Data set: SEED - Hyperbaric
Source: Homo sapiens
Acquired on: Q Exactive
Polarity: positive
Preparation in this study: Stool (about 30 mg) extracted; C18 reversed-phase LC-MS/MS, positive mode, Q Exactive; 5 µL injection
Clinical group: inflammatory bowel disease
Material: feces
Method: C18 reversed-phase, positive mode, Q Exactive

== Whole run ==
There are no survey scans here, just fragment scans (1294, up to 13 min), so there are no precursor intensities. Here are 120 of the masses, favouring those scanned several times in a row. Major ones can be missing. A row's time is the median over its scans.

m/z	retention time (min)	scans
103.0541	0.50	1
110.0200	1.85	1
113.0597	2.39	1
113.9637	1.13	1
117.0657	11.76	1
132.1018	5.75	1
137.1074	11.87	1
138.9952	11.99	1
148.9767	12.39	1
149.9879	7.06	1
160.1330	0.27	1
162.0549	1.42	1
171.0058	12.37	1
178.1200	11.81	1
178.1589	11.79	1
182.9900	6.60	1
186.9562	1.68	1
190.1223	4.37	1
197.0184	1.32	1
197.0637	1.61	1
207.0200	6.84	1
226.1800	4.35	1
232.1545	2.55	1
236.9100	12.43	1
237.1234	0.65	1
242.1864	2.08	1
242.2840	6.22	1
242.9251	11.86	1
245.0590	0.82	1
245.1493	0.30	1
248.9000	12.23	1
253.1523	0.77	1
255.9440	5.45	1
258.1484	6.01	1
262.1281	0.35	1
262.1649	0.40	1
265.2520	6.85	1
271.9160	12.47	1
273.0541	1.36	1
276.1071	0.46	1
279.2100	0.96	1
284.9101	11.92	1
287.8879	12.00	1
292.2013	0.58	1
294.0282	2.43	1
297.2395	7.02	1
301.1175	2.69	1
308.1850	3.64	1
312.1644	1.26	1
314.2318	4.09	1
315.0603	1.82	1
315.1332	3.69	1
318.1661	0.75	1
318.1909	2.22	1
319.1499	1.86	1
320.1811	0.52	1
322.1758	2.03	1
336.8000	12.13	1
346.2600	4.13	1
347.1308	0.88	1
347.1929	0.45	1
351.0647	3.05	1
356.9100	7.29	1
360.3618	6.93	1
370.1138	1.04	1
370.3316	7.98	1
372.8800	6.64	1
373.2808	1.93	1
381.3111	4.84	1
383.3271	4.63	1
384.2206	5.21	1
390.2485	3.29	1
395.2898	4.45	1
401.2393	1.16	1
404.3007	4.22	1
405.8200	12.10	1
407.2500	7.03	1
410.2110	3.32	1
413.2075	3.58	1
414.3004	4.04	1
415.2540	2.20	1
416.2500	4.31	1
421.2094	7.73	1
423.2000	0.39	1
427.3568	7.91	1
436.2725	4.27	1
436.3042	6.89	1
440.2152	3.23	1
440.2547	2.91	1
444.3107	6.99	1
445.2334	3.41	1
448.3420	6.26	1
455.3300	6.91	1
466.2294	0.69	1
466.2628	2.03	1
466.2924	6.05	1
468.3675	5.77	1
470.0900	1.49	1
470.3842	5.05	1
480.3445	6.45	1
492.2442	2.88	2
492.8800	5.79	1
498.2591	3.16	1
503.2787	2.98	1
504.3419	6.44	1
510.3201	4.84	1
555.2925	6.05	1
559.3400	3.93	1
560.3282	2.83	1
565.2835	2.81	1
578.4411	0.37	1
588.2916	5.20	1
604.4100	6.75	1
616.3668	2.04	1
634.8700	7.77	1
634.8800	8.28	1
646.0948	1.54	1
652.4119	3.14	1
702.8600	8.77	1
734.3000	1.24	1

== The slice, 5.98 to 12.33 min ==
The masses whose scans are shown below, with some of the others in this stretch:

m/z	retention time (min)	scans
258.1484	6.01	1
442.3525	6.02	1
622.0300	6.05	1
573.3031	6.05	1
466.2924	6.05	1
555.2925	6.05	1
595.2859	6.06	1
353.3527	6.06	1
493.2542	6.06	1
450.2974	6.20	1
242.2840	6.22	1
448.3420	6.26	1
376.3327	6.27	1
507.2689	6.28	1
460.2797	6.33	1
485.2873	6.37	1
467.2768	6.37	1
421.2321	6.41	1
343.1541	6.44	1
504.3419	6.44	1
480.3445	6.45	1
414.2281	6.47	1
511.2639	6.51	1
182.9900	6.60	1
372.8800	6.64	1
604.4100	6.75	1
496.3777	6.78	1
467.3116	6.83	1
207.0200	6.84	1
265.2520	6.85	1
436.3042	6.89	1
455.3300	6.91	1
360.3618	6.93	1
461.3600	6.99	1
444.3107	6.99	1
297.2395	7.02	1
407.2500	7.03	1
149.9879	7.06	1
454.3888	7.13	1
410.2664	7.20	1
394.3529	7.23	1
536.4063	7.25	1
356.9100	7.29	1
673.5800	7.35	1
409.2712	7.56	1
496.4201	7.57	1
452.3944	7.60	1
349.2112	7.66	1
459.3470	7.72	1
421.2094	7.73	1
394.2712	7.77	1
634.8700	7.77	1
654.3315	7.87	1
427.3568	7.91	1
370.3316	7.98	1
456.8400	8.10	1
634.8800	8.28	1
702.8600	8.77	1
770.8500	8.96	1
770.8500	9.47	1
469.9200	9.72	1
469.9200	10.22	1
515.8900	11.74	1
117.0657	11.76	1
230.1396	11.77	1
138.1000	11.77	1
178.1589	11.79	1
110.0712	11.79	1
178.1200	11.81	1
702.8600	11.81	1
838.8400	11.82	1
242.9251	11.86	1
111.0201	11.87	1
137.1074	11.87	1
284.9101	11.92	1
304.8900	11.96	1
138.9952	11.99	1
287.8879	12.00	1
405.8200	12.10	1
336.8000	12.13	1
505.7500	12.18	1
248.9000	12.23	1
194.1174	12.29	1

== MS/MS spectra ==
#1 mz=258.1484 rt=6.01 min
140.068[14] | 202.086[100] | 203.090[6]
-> Ion C16H20NO2+, likely [M+H]+ of C16H19NO2; structure open. Estimated probability 0.88.
Annotated peaks:
  202.086: C12H12NO2+ (loss of C4H8)

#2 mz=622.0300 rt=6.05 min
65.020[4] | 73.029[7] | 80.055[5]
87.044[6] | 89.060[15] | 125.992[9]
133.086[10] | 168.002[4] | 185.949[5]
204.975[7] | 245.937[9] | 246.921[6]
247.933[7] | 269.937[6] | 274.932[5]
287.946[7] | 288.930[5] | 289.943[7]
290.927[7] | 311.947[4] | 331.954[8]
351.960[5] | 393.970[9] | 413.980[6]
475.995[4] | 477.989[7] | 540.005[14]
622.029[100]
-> By mass alone: 133.086 C6H13O3+, 89.060 C4H9O2+, 87.044 C4H7O2+, 73.029 C3H5O2+. Possible markers: 133.086 (polyethylene glycol unit), 89.060 (polyethylene glycol unit). No confident formula. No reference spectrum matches.

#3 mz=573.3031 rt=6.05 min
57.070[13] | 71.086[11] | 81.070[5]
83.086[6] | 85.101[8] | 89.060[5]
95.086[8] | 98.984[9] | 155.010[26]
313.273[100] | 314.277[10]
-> Likely the lipid LPI 16:0 (C25H49O12P, [M+H]+). Estimated probability 0.78.
Annotated peaks:
  57.070: C4H9+
  71.086: C5H11+
  81.070: C6H9+
  83.086: C6H11+
  85.101: C6H13+
  89.060: C4H9O2+
  95.086: C7H11+
  98.984: H4O4P+
  155.010: C3H8O5P+
  313.273: C19H37O3+

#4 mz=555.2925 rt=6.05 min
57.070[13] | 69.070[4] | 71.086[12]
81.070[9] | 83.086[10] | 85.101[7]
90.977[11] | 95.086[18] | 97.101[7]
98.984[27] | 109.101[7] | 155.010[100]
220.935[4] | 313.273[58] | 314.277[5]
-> Appears at about the same time as scan 3, and the two masses fit one molecule, C25H49O12P, as [M+H]+ there and [M+H-H2O]+ here. Likely the lipid LPI 16:0 (C25H49O12P, [M+H-H2O]+). Estimated probability 0.82.
Annotated peaks:
  57.070: C4H9+
  69.070: C5H9+
  71.086: C5H11+
  81.070: C6H9+
  83.086: C6H11+
  85.101: C6H13+
  95.086: C7H11+
  97.101: C7H13+
  98.984: H4O4P+
  109.101: C8H13+
  155.010: C3H8O5P+
  313.273: C19H37O3+

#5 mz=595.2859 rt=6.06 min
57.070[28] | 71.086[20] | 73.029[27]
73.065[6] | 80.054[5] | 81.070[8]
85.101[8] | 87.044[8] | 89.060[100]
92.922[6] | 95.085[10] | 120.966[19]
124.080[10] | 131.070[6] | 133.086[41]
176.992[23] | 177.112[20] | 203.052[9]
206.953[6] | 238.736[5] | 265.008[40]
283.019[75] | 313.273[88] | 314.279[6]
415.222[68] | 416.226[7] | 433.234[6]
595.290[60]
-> Comes out with scan 3, and together they fit one molecule, C25H49O12P, as [M+H]+ there and [M+Na]+ here. From this scan alone: Losses from the precursor: C6H12O6 to 415.222. By mass alone: 133.086 C6H13O3+, 95.085 C7H11+, 89.060 C4H9O2+, 87.044 C4H7O2+, 85.101 C6H13+, 81.070 C6H9+, 73.065 C4H9O+, 73.029 C3H5O2+, 71.086 C5H11+, 57.070 C4H9+. Possible markers: 133.086 (polyethylene glycol unit), 89.060 (polyethylene glycol unit). Ranked ion formulas (unconfirmed): C25H49NaO12P+ 0.36. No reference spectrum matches.

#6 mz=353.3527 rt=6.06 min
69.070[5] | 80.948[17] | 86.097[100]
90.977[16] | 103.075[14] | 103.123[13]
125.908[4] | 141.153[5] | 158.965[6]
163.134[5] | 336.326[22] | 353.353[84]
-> Ion C22H45N2O+, likely [M+H]+ of C22H44N2O; structure open. Estimated probability 0.89.
Annotated peaks:
  69.070: C5H9+
  86.097: C5H12N+
  103.123: C5H15N2+
  336.326: C22H42NO+ (loss of NH3)
  353.353: precursor

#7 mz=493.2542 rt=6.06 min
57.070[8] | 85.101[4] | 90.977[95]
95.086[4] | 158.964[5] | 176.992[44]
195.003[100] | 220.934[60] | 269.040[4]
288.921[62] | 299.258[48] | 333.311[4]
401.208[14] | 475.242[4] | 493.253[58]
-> Best ion formula, uncertain: C21H43NaO9P+. This ion alone may not settle the call.

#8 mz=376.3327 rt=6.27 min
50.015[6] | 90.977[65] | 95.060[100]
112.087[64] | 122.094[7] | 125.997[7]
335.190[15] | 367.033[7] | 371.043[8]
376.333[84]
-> Ion C23H42N3O+, likely [M+H]+ of C23H41N3O; structure open. This scan alone may not settle the call. Estimated probability 0.80.
Annotated peaks:
  95.060: C5H7N2+
  112.087: C5H10N3+
  376.333: precursor

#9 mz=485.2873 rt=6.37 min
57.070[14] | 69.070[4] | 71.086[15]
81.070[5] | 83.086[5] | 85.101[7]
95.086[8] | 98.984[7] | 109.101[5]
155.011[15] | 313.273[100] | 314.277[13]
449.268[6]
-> Tentative: LPG 16:0 (C22H45O9P, [M+H]+).
Annotated peaks:
  109.101: C8H13+
  155.011: C3H8O5P+
  313.273: C19H37O3+
  449.268: C22H42O7P+ (loss of 2 H2O)

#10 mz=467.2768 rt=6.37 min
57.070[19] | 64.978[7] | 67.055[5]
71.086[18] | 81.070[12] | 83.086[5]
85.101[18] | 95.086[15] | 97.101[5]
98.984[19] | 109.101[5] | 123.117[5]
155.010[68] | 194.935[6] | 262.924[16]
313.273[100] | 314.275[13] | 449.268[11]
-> Appears at about the same time as scan 9, and together they fit one molecule, C22H45O9P, as [M+H]+ there and [M+H-H2O]+ here. So this ion is probably C22H44O8P+.
Annotated peaks:
  57.070: C4H9+
  67.055: C5H7+
  71.086: C5H11+
  81.070: C6H9+
  83.086: C6H11+
  85.101: C6H13+
  95.086: C7H11+
  97.101: C7H13+
  98.984: H4O4P+
  109.101: C8H13+
  123.117: C9H15+
  155.010: C3H8O5P+
  313.273: C19H37O3+
  449.268: C22H42O7P+ (loss of H2O)

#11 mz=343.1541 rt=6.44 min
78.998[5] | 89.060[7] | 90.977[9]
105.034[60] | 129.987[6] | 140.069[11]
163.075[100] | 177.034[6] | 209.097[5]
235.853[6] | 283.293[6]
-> [M+H]+ of C20H22O5; best candidate, uncertain: Di(propylene glycol) dibenzoate, CC(COCC(C)OC(=O)c1ccccc1)OC(=O)c1ccccc1. Estimated probability 0.58.
Structure candidates for C20H22O5 [M+H]+, most likely first:
  Di(propylene glycol) dibenzoate, CC(COCC(C)OC(=O)c1ccccc1)OC(=O)c1ccccc1: 58%
  2-(2-benzoyloxypropoxy)propyl benzoate, CC(COC(=O)c1ccccc1)OCC(C)OC(=O)c1ccccc1: 11%
  3-(3-benzoyloxypropoxy)propyl benzoate, O=C(OCCCOCCCOC(=O)c1ccccc1)c1ccccc1: 10%
  2-(1-benzoyloxypropan-2-yloxy)propyl benzoate, CC(COC(=O)c1ccccc1)OC(C)COC(=O)c1ccccc1: 9%
  other: 12%
Annotated peaks:
  105.034: C7H5O+
  163.075: C10H11O2+
  209.097: C15H13O+

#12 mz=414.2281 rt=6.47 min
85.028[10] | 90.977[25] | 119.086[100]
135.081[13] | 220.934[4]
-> Ion C24H32NO5+, likely [M+NH4]+ of C24H28O5; structure open. Estimated probability 0.85.
Annotated peaks:
  85.028: C4H5O2+
  119.086: C9H11+
  135.081: C9H11O+

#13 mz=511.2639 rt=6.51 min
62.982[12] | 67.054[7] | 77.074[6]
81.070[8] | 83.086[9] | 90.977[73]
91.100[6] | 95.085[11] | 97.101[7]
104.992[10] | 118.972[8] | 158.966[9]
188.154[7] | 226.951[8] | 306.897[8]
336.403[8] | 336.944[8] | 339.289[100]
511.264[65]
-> By mass alone: 97.101 C7H13+, 95.085 C7H11+, 83.086 C6H11+, 81.070 C6H9+, 67.054 C5H7+. No confident formula. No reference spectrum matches.

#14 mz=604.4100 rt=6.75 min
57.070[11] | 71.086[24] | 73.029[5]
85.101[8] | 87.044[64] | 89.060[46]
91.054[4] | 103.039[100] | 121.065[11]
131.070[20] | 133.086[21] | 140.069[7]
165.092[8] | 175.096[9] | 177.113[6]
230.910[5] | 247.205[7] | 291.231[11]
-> By mass alone: 165.092 C10H13O2+, 133.086 C6H13O3+, 131.070 C6H11O3+, 121.065 C8H9O+, 103.039 C4H7O3+, 89.060 C4H9O2+, 87.044 C4H7O2+, 85.101 C6H13+, 73.029 C3H5O2+, 71.086 C5H11+, 57.070 C4H9+. Possible markers: 133.086 (polyethylene glycol unit), 89.060 (polyethylene glycol unit). No confident formula. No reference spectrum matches.

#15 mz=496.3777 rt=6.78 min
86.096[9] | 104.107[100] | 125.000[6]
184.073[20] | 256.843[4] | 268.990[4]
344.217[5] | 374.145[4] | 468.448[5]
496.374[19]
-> Likely the lipid LPC O-17:0 (C25H54NO6P, [M+H]+). Estimated probability 0.79.
Annotated peaks:
  86.096: C5H12N+
  104.107: C5H14NO+
  125.000: C2H6O4P+
  184.073: C5H15NO4P+
  496.374: precursor

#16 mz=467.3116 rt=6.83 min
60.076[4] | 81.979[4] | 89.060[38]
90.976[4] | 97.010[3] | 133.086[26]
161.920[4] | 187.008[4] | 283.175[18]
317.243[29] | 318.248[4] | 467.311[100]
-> By mass alone: 133.086 C6H13O3+, 89.060 C4H9O2+. Possible markers: 133.086 (polyethylene glycol unit), 89.060 (polyethylene glycol unit). Ranked ion formulas (unconfirmed): C25H43N2O6+ 0.21. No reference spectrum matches.

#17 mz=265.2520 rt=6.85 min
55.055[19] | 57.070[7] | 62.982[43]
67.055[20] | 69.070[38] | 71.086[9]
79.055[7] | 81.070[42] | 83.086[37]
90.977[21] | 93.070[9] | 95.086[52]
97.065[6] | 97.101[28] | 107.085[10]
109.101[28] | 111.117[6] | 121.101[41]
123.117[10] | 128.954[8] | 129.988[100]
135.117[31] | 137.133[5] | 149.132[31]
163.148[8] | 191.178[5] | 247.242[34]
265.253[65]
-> Best ion formula, uncertain: C18H33O+. Estimated probability 0.58.
Annotated peaks:
  55.055: C4H7+
  57.070: C4H9+
  67.055: C5H7+
  69.070: C5H9+
  71.086: C5H11+
  79.055: C6H7+
  81.070: C6H9+
  83.086: C6H11+
  93.070: C7H9+
  95.086: C7H11+
  97.065: C6H9O+
  97.101: C7H13+
  107.085: C8H11+
  109.101: C8H13+
  111.117: C8H15+
  121.101: C9H13+
  123.117: C9H15+
  135.117: C10H15+
  137.133: C10H17+
  149.132: C11H17+
  163.148: C12H19+
  247.242: C18H31+ (loss of H2O)
  265.253: precursor

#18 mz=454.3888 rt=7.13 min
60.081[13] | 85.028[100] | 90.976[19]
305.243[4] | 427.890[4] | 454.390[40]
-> Ion formula C27H52NO4+; adduct and structure open. This scan alone may not settle the call. Estimated probability 0.95.
Annotated peaks:
  60.081: C3H10N+
  85.028: C4H5O2+
  454.390: precursor

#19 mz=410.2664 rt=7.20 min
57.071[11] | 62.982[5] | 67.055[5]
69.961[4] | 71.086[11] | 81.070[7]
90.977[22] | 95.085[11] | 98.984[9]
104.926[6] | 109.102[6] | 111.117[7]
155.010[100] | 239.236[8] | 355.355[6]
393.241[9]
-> Tentatively CPA(16:0/0:0), CCCCCCCCCCCCCCCC(=O)OCC1COP(=O)(O)O1 or a related isomer (C19H37O6P, [M+NH4]+). Estimated probability 0.67.
Annotated peaks:
  57.071: C4H9+
  67.055: C5H7+
  71.086: C5H11+
  81.070: C6H9+
  95.085: C7H11+
  98.984: H4O4P+
  109.102: C8H13+
  111.117: C8H15+
  155.010: C3H8O5P+
  239.236: C16H31O+
  393.241: C19H38O6P+ (loss of NH3)

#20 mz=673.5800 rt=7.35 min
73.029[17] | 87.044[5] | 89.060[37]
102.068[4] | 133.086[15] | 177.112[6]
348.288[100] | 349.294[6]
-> By mass alone: 133.086 C6H13O3+, 89.060 C4H9O2+, 87.044 C4H7O2+, 73.029 C3H5O2+. Possible markers: 89.060 (polyethylene glycol unit). No confident formula. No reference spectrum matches.

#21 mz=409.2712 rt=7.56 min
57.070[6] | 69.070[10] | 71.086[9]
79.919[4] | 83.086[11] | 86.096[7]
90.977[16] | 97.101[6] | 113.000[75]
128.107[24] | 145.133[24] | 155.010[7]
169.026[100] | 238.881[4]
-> Ion C20H42O6P+, likely [M+H]+ of C20H41O6P; structure open. Estimated probability 0.86.
Structure candidates for C20H41O6P [M+H]+, most likely first:
  CCCCCCCCCCCCCCCC1OCC(COP(=O)(O)OC)O1 (in silico): 19%
  other: 81%
Annotated peaks:
  57.070: C4H9+
  69.070: C5H9+
  71.086: C5H11+
  83.086: C6H11+
  97.101: C7H13+
  113.000: CH6O4P+
  155.010: C3H8O5P+
  169.026: C4H10O5P+

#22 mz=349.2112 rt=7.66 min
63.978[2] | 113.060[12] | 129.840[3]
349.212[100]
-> Best ion formula, uncertain: C19H29N2O4+. Estimated probability 0.51.
Annotated peaks:
  113.060: C6H9O2+
  349.212: precursor

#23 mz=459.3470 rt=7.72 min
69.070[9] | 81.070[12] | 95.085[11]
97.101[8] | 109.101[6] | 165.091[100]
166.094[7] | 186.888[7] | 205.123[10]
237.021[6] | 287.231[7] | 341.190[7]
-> Ion C29H47O4+, likely [M+H]+ of C29H46O4; structure open. Estimated probability 0.87.
Annotated peaks:
  69.070: C5H9+
  81.070: C6H9+
  95.085: C7H11+
  97.101: C7H13+
  109.101: C8H13+
  165.091: C10H13O2+
  205.123: C13H17O2+

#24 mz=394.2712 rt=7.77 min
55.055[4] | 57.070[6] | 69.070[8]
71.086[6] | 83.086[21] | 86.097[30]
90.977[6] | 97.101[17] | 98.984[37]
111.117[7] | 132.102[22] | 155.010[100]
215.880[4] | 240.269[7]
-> Ranked ion formulas (unconfirmed): C19H41NO5P+ 0.73. If right, neutral C19H40NO5P, [M+H]+. Under C19H41NO5P+: assigned product ions: 240.269 C16H34N+, 155.010 C3H8O5P+, 132.102 C6H14NO2+, 111.117 C8H15+, 98.984 H4O4P+, 97.101 C7H13+, 86.097 C5H12N+, 83.086 C6H11+, 71.086 C5H11+, 69.070 C5H9+, 57.070 C4H9+, 55.055 C4H7+. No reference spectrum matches.

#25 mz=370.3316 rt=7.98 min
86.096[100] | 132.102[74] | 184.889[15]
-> Ion C22H44NO3+, likely [M+H]+ of C22H43NO3; structure open. Estimated probability 0.97.
Structure candidates for C22H43NO3 [M+H]+, most likely first:
  Leu-C16:0, CCCCCCCCCCCCCCCC(=O)NC(CC(C)C)C(=O)O: 20%
  other: 80%
Annotated peaks:
  86.096: C5H12N+
  132.102: C6H14NO2+

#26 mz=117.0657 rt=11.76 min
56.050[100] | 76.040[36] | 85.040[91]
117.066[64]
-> Ion formula C4H9N2O2+; adduct and structure open. Estimated probability 1.00.
Annotated peaks:
  56.050: C3H6N+ (loss of CH3NO2)
  76.040: C2H6NO2+ (loss of C2H3N)
  85.040: C3H5N2O+ (loss of CH4O)
  117.066: precursor

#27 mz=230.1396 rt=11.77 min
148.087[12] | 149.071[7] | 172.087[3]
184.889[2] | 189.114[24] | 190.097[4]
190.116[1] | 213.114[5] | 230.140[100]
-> Ion formula C12H16N5+; adduct and structure open. Estimated probability 0.94.
Annotated peaks:
  148.087: C8H10N3+ (loss of C4H6N2)
  172.087: C10H10N3+ (loss of C2H6N2)
  189.114: C10H13N4+ (loss of C2H3N)
  213.114: C12H13N4+ (loss of NH3)
  230.140: precursor

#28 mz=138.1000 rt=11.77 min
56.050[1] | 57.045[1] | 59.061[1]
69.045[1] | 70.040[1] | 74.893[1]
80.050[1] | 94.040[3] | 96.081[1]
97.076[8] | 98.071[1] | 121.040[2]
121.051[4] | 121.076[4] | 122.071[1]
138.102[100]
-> Ion formula C7H12N3+; adduct and structure open. Estimated probability 0.92.
Annotated peaks:
  56.050: C3H6N+ (loss of C4H6N2)
  57.045: C2H5N2+ (loss of C5H7N)
  59.061: C2H7N2+ (loss of C5H5N)
  69.045: C3H5N2+ (loss of C4H7N)
  80.050: C5H6N+ (loss of C2H6N2)
  94.040: C4H4N3+ (loss of C3H8)
  96.081: C6H10N+ (loss of CH2N2)
  97.076: C5H9N2+ (loss of C2H3N)
  98.071: C4H8N3+ (loss of C3H4)
  121.076: C7H9N2+ (loss of NH3)
  122.071: C6H8N3+ (loss of CH4)
  138.102: precursor

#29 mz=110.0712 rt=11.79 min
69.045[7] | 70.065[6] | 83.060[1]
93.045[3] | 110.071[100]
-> Ion formula C5H8N3+; adduct and structure open. Estimated probability 1.00.
Annotated peaks:
  69.045: C3H5N2+ (loss of C2H3N)
  70.065: C4H8N+ (loss of CN2)
  83.060: C4H7N2+ (loss of HCN)
  93.045: C5H5N2+ (loss of NH3)
  110.071: precursor

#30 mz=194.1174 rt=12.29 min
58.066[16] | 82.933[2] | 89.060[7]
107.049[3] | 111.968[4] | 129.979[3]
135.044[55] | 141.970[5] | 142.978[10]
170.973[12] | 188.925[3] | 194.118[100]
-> Ion formula C11H16NO2+; adduct and structure open. Estimated probability 0.99.
Structure candidates, most likely first:
  4-[2-(methylamino)propyl]benzoic acid, CNC(C)Cc1ccc(C(=O)O)cc1 as [M+H]+: 6%
  3,4-Methylenedioxy-N-methylamphetamine (MDMA), CNC(C)Cc1ccc2c(c1)OCO2 as [M+H]+: 6%
  (4-carboxyphenyl)methyl-trimethylazanium, C[N+](C)(C)Cc1ccc(C(=O)O)cc1 as [M]+: 5%
  other: 83%
Annotated peaks:
  58.066: C3H8N+
  107.049: C7H7O+ (loss of C4H9NO)
  135.044: C8H7O2+ (loss of C3H9N)
  194.118: precursor

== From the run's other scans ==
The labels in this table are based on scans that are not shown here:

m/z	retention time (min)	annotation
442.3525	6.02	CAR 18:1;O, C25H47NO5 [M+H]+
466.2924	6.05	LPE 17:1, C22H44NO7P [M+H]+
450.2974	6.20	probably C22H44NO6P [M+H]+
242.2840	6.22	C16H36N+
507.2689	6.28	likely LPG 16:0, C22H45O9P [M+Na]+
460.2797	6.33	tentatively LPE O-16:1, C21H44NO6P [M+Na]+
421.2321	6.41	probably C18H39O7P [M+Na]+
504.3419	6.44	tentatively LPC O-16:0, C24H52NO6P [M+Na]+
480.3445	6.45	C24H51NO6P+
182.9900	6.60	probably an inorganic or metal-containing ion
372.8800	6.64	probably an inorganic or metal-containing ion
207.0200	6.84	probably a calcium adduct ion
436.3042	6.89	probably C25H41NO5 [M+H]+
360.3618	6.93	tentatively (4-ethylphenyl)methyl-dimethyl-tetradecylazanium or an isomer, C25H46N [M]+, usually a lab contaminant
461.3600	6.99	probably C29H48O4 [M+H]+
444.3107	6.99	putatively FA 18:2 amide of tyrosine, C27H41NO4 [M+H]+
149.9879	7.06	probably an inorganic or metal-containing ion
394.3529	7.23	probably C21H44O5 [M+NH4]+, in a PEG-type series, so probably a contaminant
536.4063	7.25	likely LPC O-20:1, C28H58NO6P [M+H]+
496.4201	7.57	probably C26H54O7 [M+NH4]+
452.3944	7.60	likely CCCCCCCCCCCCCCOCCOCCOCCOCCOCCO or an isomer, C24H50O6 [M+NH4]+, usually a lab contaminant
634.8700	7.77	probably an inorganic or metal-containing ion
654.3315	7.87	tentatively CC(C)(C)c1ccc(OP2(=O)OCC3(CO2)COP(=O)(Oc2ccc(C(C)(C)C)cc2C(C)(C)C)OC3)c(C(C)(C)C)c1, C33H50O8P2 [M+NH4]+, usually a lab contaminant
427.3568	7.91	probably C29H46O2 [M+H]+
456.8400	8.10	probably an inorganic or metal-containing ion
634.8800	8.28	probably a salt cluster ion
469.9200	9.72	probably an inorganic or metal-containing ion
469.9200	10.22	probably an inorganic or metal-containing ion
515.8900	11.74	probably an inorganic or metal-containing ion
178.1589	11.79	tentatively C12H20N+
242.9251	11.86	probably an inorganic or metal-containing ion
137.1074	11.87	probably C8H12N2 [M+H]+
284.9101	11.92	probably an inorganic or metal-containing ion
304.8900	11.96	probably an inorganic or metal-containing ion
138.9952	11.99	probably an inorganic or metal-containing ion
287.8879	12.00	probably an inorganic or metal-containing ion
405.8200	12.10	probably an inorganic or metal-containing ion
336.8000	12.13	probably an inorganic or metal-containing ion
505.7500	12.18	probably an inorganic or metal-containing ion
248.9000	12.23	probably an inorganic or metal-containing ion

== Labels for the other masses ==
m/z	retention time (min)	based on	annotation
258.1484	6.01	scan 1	probably C16H19NO2 [M+H]+
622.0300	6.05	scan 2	unlabelled
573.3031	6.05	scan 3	likely LPI 16:0, C25H49O12P [M+H]+
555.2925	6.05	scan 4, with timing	probably [M+H-H2O]+ of the molecule that gives 573.3031 (likely LPI 16:0)
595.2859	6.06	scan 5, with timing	probably [M+Na]+ of the molecule that gives 573.3031 (likely LPI 16:0)
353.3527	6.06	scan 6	probably C22H44N2O [M+H]+
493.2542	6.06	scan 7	tentatively C21H43NaO9P+
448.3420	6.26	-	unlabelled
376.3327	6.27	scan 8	probably C23H41N3O [M+H]+
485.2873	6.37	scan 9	tentatively LPG 16:0 or an isomer, C22H45O9P [M+H]+
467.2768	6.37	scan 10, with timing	probably [M+H-H2O]+ of the molecule that gives 485.2873 (tentatively LPG 16:0 or an isomer)
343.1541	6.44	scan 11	tentatively Di(propylene glycol) dibenzoate, C20H22O5 [M+H]+, usually a lab contaminant
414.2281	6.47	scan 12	probably C24H28O5 [M+NH4]+
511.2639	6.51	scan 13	unlabelled
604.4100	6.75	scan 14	unlabelled
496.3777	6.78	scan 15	likely LPC O-17:0, C25H54NO6P [M+H]+
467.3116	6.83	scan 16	unlabelled
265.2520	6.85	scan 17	tentatively C18H33O+
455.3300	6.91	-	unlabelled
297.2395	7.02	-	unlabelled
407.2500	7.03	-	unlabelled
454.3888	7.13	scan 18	probably C27H52NO4+
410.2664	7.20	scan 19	tentatively CPA(16:0/0:0) or an isomer, C19H37O6P [M+NH4]+
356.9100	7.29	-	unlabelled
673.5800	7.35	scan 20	unlabelled
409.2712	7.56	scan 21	probably C20H41O6P [M+H]+
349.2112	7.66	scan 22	tentatively C19H29N2O4+
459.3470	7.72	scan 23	probably C29H46O4 [M+H]+
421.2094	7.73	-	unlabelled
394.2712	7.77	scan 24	unlabelled
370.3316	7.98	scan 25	probably C22H43NO3 [M+H]+
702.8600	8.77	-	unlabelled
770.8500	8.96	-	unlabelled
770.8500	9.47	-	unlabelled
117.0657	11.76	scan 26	C4H9N2O2+
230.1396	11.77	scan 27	C12H16N5+
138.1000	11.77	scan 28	C7H12N3+
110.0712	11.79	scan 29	C5H8N3+
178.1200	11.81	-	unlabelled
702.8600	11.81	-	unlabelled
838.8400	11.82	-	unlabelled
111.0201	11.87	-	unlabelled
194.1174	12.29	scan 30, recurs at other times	C11H16NO2+ (perhaps background, or a peak's tail)

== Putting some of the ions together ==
- At 6.05 min, 3 masses probably come from one molecule, likely LPI 16:0 (C25H49O12P): 573.3031 [M+H]+, 595.2859 [M+Na]+ and 555.2925 [M+H-H2O]+.
- At 6.37 min, 2 masses probably come from one molecule, tentatively LPG 16:0 or an isomer (C22H45O9P): 485.2873 [M+H]+ and 467.2768 [M+H-H2O]+.